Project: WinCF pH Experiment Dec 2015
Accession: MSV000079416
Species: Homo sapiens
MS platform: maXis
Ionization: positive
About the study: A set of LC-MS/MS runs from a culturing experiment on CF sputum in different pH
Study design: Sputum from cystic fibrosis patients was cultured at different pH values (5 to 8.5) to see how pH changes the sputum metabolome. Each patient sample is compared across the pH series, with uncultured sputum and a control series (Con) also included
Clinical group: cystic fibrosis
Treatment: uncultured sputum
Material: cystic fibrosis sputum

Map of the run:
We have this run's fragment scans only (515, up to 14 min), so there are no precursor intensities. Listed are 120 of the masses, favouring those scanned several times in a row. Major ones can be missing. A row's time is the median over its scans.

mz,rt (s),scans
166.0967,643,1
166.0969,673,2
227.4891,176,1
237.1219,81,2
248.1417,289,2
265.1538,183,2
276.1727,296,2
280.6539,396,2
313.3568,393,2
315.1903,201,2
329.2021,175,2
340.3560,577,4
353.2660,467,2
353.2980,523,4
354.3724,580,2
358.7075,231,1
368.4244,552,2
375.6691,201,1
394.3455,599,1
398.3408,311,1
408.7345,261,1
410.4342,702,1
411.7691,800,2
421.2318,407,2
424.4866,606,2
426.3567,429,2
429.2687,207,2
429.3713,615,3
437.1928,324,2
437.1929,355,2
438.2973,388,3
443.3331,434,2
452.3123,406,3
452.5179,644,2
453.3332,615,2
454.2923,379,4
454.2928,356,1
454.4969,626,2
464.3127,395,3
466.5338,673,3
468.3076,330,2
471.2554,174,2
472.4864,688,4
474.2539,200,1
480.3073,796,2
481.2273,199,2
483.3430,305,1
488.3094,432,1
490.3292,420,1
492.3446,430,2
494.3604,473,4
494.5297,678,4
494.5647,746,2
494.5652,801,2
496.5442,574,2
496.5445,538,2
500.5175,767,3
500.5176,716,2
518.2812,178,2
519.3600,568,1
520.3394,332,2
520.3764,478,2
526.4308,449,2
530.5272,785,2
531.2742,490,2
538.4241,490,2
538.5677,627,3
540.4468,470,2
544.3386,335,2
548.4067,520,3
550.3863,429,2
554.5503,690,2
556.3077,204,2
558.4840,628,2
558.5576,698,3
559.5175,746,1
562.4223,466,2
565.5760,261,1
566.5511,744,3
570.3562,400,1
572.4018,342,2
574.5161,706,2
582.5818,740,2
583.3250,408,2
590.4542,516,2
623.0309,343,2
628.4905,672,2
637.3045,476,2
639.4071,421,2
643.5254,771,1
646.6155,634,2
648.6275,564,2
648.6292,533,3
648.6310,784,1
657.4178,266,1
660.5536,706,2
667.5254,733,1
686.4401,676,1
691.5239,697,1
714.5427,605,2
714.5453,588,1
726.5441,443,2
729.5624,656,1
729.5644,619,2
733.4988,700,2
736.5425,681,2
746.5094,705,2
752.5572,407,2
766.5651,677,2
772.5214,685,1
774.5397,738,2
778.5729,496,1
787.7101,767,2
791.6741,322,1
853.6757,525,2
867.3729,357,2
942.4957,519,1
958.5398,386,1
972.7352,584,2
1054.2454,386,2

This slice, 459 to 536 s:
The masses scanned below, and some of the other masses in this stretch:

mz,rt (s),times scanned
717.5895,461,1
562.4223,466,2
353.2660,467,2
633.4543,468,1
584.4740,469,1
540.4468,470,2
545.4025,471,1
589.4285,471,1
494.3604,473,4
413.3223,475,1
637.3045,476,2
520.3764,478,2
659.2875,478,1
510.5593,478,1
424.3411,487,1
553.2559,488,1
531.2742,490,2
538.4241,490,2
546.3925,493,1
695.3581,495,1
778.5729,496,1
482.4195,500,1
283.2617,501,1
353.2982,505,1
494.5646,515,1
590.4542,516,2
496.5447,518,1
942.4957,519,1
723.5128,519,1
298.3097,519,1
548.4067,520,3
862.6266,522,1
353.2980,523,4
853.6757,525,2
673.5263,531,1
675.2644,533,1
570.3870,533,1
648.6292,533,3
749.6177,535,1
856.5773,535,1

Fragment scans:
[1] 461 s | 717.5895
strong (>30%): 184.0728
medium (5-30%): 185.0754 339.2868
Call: Level 3: SM 35:1;O2 | C40H81N2O6P | [M+H]+.
Peak formulas, by exact mass: 339.2868 = C21H39O3+

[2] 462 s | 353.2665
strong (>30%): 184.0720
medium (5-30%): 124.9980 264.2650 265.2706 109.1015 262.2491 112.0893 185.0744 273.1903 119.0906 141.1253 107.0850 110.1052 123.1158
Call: Low-mass fragments fit 123.1158 C9H15+, 109.1015 C8H13+, 107.0850 C8H11+. Formula: undetermined. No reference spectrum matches.

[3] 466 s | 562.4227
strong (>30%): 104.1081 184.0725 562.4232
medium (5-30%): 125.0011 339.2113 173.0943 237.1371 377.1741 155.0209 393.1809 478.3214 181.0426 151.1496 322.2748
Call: Best ion formula, uncertain: C30H61NO6P+. A better scan would help confirm this.

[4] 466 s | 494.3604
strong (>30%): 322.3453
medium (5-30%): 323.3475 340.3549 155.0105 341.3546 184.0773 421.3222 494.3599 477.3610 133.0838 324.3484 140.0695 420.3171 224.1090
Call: Likely the lipid LPE O-20:1 (C25H52NO6P, [M+H]+). Confidence 0.88.
Peak formulas, by exact mass: 140.0695 = C7H10NO2+; 155.0105 = C3H8O5P+; 322.3453 = C22H44N+; 340.3549 = C22H46NO+; 494.3599 = precursor

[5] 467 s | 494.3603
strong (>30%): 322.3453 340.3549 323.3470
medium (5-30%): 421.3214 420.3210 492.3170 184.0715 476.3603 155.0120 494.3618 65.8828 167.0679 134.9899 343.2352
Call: Likely the lipid LPE O-20:1 (C25H52NO6P, [M+H]+). Confidence 0.90.
Peak formulas, by exact mass: 322.3453 = C22H44N+; 340.3549 = C22H46NO+; 420.3210 = C22H47NO4P+ (C3H6O2 lost); 494.3618 = precursor

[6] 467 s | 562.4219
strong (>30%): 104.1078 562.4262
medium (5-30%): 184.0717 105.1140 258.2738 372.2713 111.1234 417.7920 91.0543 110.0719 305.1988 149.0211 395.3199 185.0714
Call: Low-mass fragments fit 91.0543 C7H7+. Formula: undetermined. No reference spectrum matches.

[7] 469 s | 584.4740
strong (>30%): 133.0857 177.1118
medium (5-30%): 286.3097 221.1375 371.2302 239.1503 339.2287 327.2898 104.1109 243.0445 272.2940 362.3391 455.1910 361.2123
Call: Best ion formula, uncertain: C30H66NO9+. A better scan would help confirm this. Confidence 0.70.
Peak formulas, by exact mass: 133.0857 = C6H13O3+; 177.1118 = C8H17O4+; 221.1375 = C10H21O5+; 239.1503 = C13H21NO3+•; 272.2940 = C17H38NO+; 286.3097 = C18H40NO+

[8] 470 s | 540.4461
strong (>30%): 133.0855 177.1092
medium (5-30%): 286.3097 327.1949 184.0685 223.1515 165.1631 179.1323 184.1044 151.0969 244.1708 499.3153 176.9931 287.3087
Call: Best ion formula, uncertain: C28H62NO8+. Much of the strong signal is not assigned to this ion.

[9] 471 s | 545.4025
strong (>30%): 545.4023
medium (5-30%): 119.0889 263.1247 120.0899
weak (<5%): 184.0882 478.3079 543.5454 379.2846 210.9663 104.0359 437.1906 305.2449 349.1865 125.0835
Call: Best ion formula, uncertain: C28H58NaO8+. Another ion of the same compound would help confirm this.

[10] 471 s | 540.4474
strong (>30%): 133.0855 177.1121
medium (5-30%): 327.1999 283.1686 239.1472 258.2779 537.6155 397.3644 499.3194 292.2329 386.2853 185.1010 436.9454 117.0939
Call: Best ion formula, uncertain: C28H62NO8+. A better scan would help confirm this. Confidence 0.71.
Peak formulas, by exact mass: 239.1472 = C10H23O6+; 258.2779 = C16H36NO+; 327.1999 = C14H31O8+; 397.3644 = C25H49O3+
Ranked candidates for C28H58O8 [M+NH4]+: CCCCCCCCCCCCCCOCCOCCOCCOCCOCCOCCOCCO, p=0.24; CCCCCCCCCCCCOCCOCCOCCOCCOCCOCCOCCOCC, p=0.04; CCCCCCCCCCOCCOCCOCCOCCOCCOCCOCCOCCCC, p=0.03; CCCCCCCCOCCOCCOCCOCCOCCOCCOCCOCCCCCC, p=0.03; other, p=0.66

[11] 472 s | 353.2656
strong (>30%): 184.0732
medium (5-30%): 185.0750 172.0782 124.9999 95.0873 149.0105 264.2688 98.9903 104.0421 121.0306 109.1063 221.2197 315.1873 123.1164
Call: Low-mass fragments fit 123.1164 C9H15+. Formula: undetermined. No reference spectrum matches.

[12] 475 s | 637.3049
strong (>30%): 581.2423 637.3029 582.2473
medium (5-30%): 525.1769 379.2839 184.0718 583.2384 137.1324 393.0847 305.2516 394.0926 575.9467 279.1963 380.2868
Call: Mass differences fit C4H8 to 581.2423. Low-mass fragments fit 137.1324 C10H17+. Formula: undetermined. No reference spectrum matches.

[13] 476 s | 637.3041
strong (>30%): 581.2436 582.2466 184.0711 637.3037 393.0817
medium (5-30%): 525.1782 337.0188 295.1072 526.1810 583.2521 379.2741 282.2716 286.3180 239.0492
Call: Mass differences fit C4H8 to 581.2436. Formula: undetermined. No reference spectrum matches.

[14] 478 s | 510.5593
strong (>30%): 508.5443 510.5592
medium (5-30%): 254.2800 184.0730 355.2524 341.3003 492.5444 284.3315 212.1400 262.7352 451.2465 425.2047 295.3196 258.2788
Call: Best ion formula, uncertain: C34H72NO+. A better scan would help confirm this.

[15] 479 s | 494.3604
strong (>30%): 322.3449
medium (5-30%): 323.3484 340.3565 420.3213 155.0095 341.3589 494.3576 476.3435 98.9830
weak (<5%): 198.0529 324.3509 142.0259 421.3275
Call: Level 3: C25H52NO6P | [M+H]+ | LPE O-20:1 or isomer. The chain is known only by its carbons and double bonds.
Peak formulas, by exact mass: 155.0095 = C3H8O5P+; 322.3449 = C22H44N+; 340.3565 = C22H46NO+; 420.3213 = C22H47NO4P+ (C3H6O2 lost); 494.3576 = precursor

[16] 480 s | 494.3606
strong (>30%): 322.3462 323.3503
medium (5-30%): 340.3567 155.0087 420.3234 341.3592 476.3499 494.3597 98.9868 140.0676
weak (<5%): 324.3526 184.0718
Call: [M+H]+ of LPE O-20:1, C25H52NO6P. Confidence 0.95.
Peak formulas, by exact mass: 155.0087 = C3H8O5P+; 322.3462 = C22H44N+; 340.3567 = C22H46NO+; 420.3234 = C22H47NO4P+ (C3H6O2 lost); 476.3499 = C25H51NO5P+ (H2O lost); 494.3597 = precursor

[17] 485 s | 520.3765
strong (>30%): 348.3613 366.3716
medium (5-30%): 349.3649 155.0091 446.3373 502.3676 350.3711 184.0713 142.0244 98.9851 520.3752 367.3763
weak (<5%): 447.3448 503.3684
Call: Likely the lipid LPE O-22:2 (C27H54NO6P, [M+H]+). Confidence 0.86.
Peak formulas, by exact mass: 155.0091 = C3H8O5P+; 348.3613 = C24H46N+; 366.3716 = C24H48NO+; 446.3373 = C24H49NO4P+ (C3H6O2 lost); 520.3752 = precursor

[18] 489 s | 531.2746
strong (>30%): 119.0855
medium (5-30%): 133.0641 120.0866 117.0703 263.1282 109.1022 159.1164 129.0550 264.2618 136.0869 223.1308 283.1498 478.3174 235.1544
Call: Low-mass fragments fit 159.1164 C12H15+, 129.0550 C6H9O3+, 119.0855 C9H11+, 117.0703 C9H9+. Formula: undetermined. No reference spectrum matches.

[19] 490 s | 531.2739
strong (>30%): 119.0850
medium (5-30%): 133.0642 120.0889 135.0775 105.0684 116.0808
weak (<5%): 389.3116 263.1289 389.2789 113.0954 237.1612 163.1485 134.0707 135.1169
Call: Low-mass fragments fit 119.0850 C9H11+, 116.0808 C4H10N3O+. Formula: undetermined. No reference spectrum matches.

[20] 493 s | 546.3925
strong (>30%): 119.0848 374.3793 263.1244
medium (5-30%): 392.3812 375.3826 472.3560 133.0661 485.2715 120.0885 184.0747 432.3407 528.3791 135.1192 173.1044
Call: Low-mass fragments fit 119.0848 C9H11+. Formula: undetermined. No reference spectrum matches.

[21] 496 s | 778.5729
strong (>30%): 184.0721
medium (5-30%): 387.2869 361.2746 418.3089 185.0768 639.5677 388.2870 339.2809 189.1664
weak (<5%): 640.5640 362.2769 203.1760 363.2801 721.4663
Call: Likely formula C45H80NO7P ([M+H]+, ion C45H81NO7P+). Confidence 0.75.
Peak formulas, by exact mass: 387.2869 = C25H39O3+; 639.5677 = C43H75O3+; 640.5640 = C42H74NO3+

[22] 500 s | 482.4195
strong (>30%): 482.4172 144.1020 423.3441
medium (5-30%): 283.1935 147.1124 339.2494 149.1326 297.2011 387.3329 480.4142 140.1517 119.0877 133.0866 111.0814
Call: Low-mass fragments fit 149.1326 C11H17+, 144.1020 C7H14NO2+. Formula: undetermined. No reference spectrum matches.

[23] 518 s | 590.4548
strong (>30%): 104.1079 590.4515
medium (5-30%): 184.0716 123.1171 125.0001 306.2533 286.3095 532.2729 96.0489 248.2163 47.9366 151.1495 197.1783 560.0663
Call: Low-mass fragments fit 123.1171 C9H15+. Formula: undetermined. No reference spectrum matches.

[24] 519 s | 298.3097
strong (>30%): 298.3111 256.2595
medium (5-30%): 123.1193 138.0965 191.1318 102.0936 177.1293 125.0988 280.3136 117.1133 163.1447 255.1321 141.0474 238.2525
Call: Best ion formula, uncertain: C19H40NO+. A better scan would help confirm this. Much of the strong signal is not assigned to this ion.

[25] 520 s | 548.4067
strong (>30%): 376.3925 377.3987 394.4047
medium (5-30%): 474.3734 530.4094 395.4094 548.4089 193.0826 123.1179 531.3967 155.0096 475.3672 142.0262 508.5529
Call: Tentatively the lipid LPE O-24:2 (C29H58NO6P, [M+H]+). A better scan would help confirm this. Confidence 0.59.
Peak formulas, by exact mass: 142.0262 = C2H9NO4P+; 155.0096 = C3H8O5P+; 376.3925 = C26H50N+; 394.4047 = C26H52NO+; 548.4089 = precursor

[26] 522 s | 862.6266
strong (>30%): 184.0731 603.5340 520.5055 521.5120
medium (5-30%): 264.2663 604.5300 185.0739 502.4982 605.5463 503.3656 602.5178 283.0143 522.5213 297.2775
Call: [M+H]+ of PC 42:6, C50H88NO8P (rule-based lipid annotation).
Peak formulas, by exact mass: 264.2663 = C18H34N+; 283.0143 = C15H8O4P+; 297.2775 = C19H37O2+; 502.4982 = C34H64NO+; 503.3656 = C31H52O3P+; 520.5055 = C34H66NO2+; 522.5213 = C34H68NO2+; 603.5340 = C39H71O4+; 604.5300 = C38H70NO4+; 605.5463 = C39H73O4+

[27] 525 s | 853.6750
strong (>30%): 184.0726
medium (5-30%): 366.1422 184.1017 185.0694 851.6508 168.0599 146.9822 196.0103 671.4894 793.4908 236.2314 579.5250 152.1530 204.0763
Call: Best ion formula, uncertain: C49H94N2O7P+.
Peak formulas, by exact mass: 185.0694 = C11H9N2O+; 204.0763 = C8H15NO3P+

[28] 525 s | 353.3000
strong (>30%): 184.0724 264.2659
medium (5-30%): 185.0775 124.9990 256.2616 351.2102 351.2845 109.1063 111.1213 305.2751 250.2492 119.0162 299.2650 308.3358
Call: Formula: undetermined. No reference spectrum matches.

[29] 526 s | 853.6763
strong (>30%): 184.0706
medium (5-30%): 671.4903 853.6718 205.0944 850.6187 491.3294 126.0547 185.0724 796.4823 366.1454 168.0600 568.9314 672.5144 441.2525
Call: Best ion formula, uncertain: C49H94N2O7P+.

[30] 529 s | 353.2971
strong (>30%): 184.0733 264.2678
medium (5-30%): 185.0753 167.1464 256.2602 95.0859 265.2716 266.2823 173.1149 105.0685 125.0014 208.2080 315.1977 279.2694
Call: Low-mass fragments fit 95.0859 C7H11+. Formula: undetermined. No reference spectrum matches.

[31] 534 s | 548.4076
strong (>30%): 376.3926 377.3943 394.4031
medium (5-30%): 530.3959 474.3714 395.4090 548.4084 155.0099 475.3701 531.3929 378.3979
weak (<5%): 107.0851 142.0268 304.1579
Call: Likely the lipid LPE O-24:2 (C29H58NO6P, [M+H]+). Confidence 0.79.
Peak formulas, by exact mass: 107.0851 = C8H11+; 142.0268 = C2H9NO4P+; 155.0099 = C3H8O5P+; 376.3926 = C26H50N+; 394.4031 = C26H52NO+; 474.3714 = C26H53NO4P+ (C3H6O2 lost); 530.3959 = C29H57NO5P+ (H2O lost); 548.4084 = precursor

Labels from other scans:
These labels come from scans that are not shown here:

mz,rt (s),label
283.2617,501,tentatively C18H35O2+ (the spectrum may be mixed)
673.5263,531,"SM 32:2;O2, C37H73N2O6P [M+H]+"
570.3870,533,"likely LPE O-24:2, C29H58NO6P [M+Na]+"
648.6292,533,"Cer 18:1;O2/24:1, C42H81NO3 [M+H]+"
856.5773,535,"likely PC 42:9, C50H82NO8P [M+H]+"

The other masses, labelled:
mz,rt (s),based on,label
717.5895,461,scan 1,"SM 35:1;O2, C40H81N2O6P [M+H]+"
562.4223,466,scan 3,tentatively C30H61NO6P+
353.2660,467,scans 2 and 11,unknown
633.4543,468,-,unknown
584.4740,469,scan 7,tentatively C30H66NO9+
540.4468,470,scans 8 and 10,tentatively C28H62NO8+ (the spectrum may be mixed)
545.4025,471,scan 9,tentatively C28H58NaO8+
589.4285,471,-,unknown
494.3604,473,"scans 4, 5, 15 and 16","likely LPE O-20:1, C25H52NO6P [M+H]+"
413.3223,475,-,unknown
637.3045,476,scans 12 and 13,unknown
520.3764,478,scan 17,"likely LPE O-22:2, C27H54NO6P [M+H]+"
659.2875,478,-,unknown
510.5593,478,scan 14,tentatively C34H72NO+
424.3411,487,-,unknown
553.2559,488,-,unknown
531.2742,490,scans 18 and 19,unknown
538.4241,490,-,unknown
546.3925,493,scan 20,unknown
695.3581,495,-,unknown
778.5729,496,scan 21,probably C45H80NO7P [M+H]+
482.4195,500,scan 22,unknown
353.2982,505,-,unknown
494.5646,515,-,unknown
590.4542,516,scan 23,unknown
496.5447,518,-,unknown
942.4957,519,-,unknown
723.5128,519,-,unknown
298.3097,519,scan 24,tentatively C19H40NO+ (the spectrum may be mixed)
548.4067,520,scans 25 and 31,"likely LPE O-24:2, C29H58NO6P [M+H]+"
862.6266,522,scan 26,"PC 42:6, C50H88NO8P [M+H]+"
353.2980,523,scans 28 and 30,unknown
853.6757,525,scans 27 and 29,tentatively C49H94N2O7P+
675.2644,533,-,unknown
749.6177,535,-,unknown